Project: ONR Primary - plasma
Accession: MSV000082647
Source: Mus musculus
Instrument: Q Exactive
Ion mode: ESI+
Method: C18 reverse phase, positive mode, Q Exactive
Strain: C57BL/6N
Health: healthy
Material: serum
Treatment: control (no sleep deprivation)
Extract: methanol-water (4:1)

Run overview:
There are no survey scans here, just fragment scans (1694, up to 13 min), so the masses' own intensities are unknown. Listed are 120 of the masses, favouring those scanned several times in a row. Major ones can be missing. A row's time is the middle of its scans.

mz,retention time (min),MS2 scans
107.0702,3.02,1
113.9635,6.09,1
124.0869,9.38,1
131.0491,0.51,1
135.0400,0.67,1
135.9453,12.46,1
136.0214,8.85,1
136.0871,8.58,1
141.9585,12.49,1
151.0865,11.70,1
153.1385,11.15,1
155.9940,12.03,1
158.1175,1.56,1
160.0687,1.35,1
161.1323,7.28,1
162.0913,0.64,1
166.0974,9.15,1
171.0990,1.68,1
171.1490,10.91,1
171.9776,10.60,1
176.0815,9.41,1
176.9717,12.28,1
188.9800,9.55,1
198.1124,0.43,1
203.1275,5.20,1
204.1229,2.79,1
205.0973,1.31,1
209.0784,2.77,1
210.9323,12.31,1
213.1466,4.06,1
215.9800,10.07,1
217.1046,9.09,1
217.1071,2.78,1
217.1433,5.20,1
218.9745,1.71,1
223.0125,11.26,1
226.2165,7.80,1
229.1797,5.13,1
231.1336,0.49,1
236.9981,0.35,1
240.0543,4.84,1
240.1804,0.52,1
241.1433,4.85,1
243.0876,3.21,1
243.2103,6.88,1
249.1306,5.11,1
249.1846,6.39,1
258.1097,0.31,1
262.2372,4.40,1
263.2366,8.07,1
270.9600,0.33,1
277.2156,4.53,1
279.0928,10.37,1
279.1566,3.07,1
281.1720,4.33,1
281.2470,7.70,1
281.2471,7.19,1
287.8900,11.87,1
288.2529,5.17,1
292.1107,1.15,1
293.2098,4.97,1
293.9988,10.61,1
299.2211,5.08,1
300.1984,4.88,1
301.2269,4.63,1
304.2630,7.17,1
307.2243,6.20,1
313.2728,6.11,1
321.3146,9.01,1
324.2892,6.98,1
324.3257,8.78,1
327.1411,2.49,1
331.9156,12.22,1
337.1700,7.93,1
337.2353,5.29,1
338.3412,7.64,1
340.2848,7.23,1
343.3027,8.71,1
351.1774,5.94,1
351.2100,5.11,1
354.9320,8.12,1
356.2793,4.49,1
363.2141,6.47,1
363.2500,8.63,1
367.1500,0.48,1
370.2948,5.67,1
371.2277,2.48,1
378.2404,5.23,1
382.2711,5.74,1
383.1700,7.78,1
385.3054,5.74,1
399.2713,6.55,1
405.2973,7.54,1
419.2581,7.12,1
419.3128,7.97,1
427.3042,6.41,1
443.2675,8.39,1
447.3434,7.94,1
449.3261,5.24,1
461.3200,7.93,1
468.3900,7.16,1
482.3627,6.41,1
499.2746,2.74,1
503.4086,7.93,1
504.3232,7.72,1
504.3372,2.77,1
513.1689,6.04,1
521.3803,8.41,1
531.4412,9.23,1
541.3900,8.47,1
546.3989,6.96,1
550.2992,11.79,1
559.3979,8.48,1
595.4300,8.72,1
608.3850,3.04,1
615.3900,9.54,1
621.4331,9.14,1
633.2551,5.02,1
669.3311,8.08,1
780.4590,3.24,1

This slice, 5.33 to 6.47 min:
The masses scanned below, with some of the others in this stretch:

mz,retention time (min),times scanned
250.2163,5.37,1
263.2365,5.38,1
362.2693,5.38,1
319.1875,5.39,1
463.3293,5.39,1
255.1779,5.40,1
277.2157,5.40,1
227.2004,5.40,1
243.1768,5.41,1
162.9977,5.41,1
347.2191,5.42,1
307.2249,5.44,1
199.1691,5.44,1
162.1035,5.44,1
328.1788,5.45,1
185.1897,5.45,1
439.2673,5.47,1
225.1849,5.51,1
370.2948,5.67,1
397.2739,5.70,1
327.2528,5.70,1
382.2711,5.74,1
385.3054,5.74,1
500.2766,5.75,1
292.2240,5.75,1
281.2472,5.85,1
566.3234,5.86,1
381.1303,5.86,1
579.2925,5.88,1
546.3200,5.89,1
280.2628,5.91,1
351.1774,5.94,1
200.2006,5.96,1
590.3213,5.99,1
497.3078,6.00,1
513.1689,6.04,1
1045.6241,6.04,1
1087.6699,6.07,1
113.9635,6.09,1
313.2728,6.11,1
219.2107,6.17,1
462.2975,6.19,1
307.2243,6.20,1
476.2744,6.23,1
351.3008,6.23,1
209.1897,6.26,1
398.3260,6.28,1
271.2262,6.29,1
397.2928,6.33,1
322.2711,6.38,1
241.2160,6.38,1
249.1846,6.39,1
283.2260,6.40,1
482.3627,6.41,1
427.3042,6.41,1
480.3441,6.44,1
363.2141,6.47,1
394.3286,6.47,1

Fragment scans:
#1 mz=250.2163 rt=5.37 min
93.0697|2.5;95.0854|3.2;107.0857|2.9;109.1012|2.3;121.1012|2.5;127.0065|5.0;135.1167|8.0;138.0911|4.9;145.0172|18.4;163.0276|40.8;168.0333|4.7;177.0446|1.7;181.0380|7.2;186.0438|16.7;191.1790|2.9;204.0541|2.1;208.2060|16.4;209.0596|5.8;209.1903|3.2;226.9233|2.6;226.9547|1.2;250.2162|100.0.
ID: The ion is C16H28NO+. This ion alone may not settle the call.

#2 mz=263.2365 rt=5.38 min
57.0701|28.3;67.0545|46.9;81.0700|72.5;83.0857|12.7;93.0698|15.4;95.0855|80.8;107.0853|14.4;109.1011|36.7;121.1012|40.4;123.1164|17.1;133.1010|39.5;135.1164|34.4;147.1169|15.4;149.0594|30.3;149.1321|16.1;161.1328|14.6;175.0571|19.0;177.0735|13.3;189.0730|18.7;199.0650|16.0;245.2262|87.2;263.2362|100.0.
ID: The ion is C18H31O+. Likely class: Fatty Acyls.
Annotated peaks: 263.2362 = C18H31O+ (precursor); 245.2262 = C18H29+; 161.1328 = C12H17+; 149.1321 = C11H17+; 147.1169 = C11H15+; 135.1164 = C10H15+; 133.1010 = C10H13+; 123.1164 = C9H15+; 121.1012 = C9H13+; 109.1011 = C8H13+; 107.0853 = C8H11+; 95.0855 = C7H11+; 93.0698 = C7H9+; 83.0857 = C6H11+; 81.0700 = C6H9+; 67.0545 = C5H7+; 57.0701 = C4H9+

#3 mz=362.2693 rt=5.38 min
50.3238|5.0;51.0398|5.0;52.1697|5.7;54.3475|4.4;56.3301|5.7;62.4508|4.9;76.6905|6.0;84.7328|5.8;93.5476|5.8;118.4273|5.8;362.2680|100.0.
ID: The ion is C22H36NO3+. A better scan would help confirm this.

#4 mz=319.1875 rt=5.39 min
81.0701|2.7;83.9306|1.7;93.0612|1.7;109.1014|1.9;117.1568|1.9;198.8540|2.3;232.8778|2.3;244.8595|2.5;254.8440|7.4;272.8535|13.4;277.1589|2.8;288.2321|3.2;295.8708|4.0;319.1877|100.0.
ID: Ion formula probably C17H28NaO4+. This ion alone may not settle the call.

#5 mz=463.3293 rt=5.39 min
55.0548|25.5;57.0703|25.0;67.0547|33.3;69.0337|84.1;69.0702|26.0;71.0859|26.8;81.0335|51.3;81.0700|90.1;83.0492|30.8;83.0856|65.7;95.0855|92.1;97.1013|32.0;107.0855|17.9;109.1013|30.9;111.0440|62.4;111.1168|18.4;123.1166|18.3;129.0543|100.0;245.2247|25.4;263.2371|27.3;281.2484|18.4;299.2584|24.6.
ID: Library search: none. Formula: undetermined. Small ions: 123.1166 C9H15+, 111.1168 C8H15+, 111.0440 C6H7O2+, 109.1013 C8H13+, 107.0855 C8H11+, 97.1013 C7H13+, 95.0855 C7H11+, 83.0856 C6H11+, 83.0492 C5H7O+, 81.0700 C6H9+, 81.0335 C5H5O+, 71.0859 C5H11+, 69.0702 C5H9+, 69.0337 C4H5O+, 67.0547 C5H7+, 57.0703 C4H9+, 55.0548 C4H7+.

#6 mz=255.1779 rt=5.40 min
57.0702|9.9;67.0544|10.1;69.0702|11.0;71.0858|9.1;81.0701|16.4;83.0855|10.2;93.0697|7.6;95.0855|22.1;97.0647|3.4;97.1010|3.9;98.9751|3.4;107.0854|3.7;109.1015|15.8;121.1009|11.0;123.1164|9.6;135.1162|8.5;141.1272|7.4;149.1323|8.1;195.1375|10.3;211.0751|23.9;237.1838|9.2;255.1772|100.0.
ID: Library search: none. Formula: undetermined. Small ions: 149.1323 C11H17+, 141.1272 C9H17O+, 135.1162 C10H15+, 123.1164 C9H15+, 121.1009 C9H13+, 109.1015 C8H13+, 107.0854 C8H11+, 97.1010 C7H13+, 97.0647 C6H9O+, 95.0855 C7H11+, 93.0697 C7H9+, 83.0855 C6H11+, 81.0701 C6H9+, 71.0858 C5H11+, 69.0702 C5H9+, 67.0544 C5H7+, 57.0702 C4H9+.

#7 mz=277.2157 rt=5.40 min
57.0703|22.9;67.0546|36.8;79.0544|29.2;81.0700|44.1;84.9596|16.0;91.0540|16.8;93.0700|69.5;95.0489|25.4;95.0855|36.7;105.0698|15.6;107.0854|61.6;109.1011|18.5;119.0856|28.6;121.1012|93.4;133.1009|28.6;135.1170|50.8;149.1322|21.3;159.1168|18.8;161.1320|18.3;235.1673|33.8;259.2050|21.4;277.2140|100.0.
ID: [M+H-H2O]+ of FA 18:3;O, C18H30O3; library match, given at the level the spectrum supports. (fatty acid).
Annotated peaks: 277.2140 = C18H29O2+ (precursor); 259.2050 = C18H27O+; 161.1320 = C12H17+; 159.1168 = C12H15+; 149.1322 = C11H17+; 135.1170 = C10H15+; 133.1009 = C10H13+; 121.1012 = C9H13+; 119.0856 = C9H11+; 109.1011 = C8H13+; 107.0854 = C8H11+; 105.0698 = C8H9+; 95.0855 = C7H11+; 95.0489 = C6H7O+; 93.0700 = C7H9+; 91.0540 = C7H7+; 81.0700 = C6H9+; 79.0544 = C6H7+; 67.0546 = C5H7+; 57.0703 = C4H9+

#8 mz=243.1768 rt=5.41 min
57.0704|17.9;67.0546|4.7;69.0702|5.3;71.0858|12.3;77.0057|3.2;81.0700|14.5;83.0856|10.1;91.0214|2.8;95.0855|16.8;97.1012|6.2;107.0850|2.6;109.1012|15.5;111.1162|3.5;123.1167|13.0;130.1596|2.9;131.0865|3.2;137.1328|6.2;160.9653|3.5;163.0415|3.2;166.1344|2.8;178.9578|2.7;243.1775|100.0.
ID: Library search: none. Formula: undetermined. Small ions: 137.1328 C10H17+, 123.1167 C9H15+, 111.1162 C8H15+, 109.1012 C8H13+, 97.1012 C7H13+, 95.0855 C7H11+, 83.0856 C6H11+, 81.0700 C6H9+, 71.0858 C5H11+, 69.0702 C5H9+, 67.0546 C5H7+, 57.0704 C4H9+.

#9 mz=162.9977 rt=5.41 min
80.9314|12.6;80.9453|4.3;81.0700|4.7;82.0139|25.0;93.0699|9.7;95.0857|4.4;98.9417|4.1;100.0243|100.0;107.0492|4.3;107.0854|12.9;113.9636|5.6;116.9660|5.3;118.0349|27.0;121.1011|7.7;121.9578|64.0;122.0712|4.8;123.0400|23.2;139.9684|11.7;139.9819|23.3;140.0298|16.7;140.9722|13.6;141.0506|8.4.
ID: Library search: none. Formula: undetermined.

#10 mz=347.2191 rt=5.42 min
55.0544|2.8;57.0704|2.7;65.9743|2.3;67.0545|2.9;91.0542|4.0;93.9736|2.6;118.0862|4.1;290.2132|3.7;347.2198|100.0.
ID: The ion is C19H32NaO4+. This ion alone may not settle the call.

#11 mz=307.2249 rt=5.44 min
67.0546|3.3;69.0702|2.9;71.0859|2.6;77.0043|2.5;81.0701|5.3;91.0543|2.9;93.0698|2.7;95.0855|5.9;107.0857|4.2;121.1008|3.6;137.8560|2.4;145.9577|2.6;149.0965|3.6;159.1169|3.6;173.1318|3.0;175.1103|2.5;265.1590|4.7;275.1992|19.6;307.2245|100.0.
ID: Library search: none. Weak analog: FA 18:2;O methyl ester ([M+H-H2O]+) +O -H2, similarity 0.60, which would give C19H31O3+. Formula: undetermined. Neutral losses: CH4O to 275.1992. Small ions: 173.1318 C13H17+, 159.1169 C12H15+, 121.1008 C9H13+, 107.0857 C8H11+, 95.0855 C7H11+, 93.0698 C7H9+, 91.0543 C7H7+, 81.0701 C6H9+, 71.0859 C5H11+, 69.0702 C5H9+, 67.0546 C5H7+.

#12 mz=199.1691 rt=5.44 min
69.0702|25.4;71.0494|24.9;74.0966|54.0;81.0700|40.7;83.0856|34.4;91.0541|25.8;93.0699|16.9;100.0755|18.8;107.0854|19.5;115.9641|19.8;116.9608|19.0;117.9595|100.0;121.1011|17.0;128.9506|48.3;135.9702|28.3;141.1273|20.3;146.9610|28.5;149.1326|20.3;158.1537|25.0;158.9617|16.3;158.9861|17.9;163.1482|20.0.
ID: C12H23O2+; most likely C12H22O2 as [M+H]+. No structure assigned. Much of the strong signal is not assigned to this ion.

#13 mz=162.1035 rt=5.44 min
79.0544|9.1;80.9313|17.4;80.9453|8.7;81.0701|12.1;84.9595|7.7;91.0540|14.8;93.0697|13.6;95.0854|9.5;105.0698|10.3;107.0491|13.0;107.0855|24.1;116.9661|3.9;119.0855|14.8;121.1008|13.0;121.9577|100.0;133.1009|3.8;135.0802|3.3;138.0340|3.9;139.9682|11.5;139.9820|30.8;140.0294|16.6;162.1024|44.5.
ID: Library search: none. Formula: undetermined. Small ions: 121.1008 C9H13+, 119.0855 C9H11+, 107.0855 C8H11+, 107.0491 C7H7O+, 105.0698 C8H9+, 95.0854 C7H11+, 93.0697 C7H9+, 91.0540 C7H7+, 81.0701 C6H9+, 79.0544 C6H7+.

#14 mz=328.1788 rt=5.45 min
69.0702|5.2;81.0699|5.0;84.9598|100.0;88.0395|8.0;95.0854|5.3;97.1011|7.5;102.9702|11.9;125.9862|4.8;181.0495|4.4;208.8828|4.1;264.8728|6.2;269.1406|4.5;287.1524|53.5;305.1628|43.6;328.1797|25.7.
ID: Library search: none. Formula: undetermined. Small ions: 97.1011 C7H13+, 95.0854 C7H11+, 88.0395 C3H6NO2+, 81.0699 C6H9+, 69.0702 C5H9+.

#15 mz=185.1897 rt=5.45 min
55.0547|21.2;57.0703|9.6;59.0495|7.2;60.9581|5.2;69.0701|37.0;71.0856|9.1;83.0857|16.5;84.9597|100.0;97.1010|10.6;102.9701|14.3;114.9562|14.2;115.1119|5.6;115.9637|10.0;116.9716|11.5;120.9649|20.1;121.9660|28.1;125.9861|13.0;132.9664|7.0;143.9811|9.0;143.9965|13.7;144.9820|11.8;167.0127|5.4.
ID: Ion formula probably C12H25O+. Much of the strong signal is not assigned to this ion.

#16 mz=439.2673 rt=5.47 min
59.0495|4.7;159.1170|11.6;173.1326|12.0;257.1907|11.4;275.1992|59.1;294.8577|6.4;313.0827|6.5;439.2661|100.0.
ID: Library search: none. Formula candidates: C24H39O7+ 0.28. Small ions: 173.1326 C13H17+, 159.1170 C12H15+, 59.0495 C3H7O+.

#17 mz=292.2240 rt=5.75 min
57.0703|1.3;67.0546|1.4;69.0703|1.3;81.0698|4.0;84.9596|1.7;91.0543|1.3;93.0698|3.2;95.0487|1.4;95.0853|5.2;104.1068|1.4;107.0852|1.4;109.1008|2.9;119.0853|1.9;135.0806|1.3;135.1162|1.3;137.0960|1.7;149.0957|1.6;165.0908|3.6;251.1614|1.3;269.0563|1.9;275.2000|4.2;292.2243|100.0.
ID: The ion is C16H31NNaO2+. This ion alone may not settle the call.
Annotated peaks: 292.2243 = C16H31NNaO2+ (precursor); 149.0957 = C10H13O+; 137.0960 = C9H13O+; 135.1162 = C10H15+; 135.0806 = C9H11O+; 119.0853 = C9H11+; 109.1008 = C8H13+; 107.0852 = C8H11+; 104.1068 = C5H14NO+; 95.0853 = C7H11+; 95.0487 = C6H7O+; 93.0698 = C7H9+; 91.0543 = C7H7+; 81.0698 = C6H9+; 69.0703 = C5H9+; 67.0546 = C5H7+; 57.0703 = C4H9+

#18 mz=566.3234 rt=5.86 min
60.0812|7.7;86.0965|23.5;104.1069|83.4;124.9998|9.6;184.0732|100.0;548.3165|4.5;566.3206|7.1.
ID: Ion formula probably C30H49NO7P+.
Annotated peaks: 566.3206 = C30H49NO7P+ (precursor); 184.0732 = C5H15NO4P+; 124.9998 = C2H6O4P+; 104.1069 = C5H14NO+; 86.0965 = C5H12N+; 60.0812 = C3H10N+

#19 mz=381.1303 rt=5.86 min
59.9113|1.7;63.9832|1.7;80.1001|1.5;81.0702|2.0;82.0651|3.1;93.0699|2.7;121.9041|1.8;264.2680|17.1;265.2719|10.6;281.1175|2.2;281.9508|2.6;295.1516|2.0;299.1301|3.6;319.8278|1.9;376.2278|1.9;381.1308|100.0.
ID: The ion is C20H22NaO6+. This ion alone may not settle the call.

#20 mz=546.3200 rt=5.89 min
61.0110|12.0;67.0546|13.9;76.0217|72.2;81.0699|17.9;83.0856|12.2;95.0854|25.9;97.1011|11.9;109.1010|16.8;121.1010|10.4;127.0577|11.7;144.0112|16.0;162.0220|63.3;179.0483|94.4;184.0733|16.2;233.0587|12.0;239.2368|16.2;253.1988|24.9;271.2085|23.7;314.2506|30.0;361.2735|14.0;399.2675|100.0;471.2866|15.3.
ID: C26H48N3O7S+; most likely C26H47N3O7S as [M+H]+. No structure assigned. Likely class: Carboxylic acids and derivatives.
Annotated peaks: 471.2866 = C24H43N2O5S+; 399.2675 = C21H39N2O3S+; 361.2735 = C23H37O3+; 314.2506 = C18H36NOS+; 271.2085 = C16H31OS+; 253.1988 = C16H29S+; 239.2368 = C16H31O+; 162.0220 = C5H8NO3S+; 144.0112 = C5H6NO2S+; 127.0577 = C7H11S+; 121.1010 = C9H13+; 109.1010 = C8H13+; 97.1011 = C7H13+; 95.0854 = C7H11+; 83.0856 = C6H11+; 81.0699 = C6H9+; 76.0217 = C2H6NS+; 67.0546 = C5H7+; 61.0110 = C2H5S+

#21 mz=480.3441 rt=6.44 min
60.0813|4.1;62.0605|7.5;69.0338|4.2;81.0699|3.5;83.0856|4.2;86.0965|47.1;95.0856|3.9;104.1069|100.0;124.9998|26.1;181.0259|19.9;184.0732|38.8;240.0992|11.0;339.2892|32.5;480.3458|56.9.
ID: C24H51NO6P+; most likely C24H50NO6P as [M+H]+. No structure assigned. Likely class: Glycerophospholipids.
Annotated peaks: 480.3458 = C24H51NO6P+ (precursor); 339.2892 = C21H39O3+; 240.0992 = C8H19NO5P+; 184.0732 = C5H15NO4P+; 181.0259 = C5H10O5P+; 124.9998 = C2H6O4P+; 104.1069 = C5H14NO+; 86.0965 = C5H12N+; 83.0856 = C6H11+; 69.0338 = C4H5O+; 62.0605 = C2H8NO+; 60.0813 = C3H10N+

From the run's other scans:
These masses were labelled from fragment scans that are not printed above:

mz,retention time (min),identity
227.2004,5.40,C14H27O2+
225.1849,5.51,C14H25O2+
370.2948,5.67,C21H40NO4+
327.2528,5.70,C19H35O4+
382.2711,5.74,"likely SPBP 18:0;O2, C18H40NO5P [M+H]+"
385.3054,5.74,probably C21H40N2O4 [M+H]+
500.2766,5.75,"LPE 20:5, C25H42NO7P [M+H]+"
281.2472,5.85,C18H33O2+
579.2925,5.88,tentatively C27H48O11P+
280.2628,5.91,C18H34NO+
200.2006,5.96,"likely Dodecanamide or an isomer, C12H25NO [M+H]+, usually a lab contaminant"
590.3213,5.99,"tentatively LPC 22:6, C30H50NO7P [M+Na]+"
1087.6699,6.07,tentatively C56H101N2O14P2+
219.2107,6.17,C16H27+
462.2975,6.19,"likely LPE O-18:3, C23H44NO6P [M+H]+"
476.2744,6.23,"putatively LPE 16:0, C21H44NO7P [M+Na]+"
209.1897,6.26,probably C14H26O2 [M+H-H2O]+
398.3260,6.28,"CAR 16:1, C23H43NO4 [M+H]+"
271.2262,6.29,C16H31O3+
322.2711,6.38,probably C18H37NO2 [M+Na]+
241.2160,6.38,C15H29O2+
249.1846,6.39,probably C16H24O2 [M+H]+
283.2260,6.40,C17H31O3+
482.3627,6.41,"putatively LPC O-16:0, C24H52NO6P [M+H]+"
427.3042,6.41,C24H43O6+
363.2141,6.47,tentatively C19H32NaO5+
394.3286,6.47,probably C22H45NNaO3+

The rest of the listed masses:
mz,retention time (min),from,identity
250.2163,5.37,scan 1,probably C16H28NO+
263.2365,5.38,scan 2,C18H31O+
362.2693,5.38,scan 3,probably C22H36NO3+
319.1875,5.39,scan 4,tentatively C17H28NaO4+
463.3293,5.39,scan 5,unassigned
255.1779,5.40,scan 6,unassigned
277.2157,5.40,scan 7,"putatively FA 18:3;O, C18H30O3 [M+H-H2O]+"
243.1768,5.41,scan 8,unassigned
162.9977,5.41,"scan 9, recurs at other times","unassigned (perhaps background, or a peak's tail)"
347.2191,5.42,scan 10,probably C19H32NaO4+
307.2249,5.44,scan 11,unassigned
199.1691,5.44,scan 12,probably C12H22O2 [M+H]+ (the spectrum may be mixed)
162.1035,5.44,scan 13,unassigned
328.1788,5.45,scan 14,unassigned
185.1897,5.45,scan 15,tentatively C12H25O+ (the spectrum may be mixed)
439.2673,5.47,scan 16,unassigned
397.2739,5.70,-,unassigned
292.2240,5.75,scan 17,probably C16H31NNaO2+
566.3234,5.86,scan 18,tentatively C30H49NO7P+
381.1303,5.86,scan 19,probably C20H22NaO6+
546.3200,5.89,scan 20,probably C26H47N3O7S [M+H]+
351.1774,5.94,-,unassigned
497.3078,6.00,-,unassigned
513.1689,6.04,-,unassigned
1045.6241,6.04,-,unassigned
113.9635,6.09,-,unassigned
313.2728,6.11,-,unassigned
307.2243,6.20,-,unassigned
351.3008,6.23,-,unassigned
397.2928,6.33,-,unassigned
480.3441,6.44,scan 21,probably C24H50NO6P [M+H]+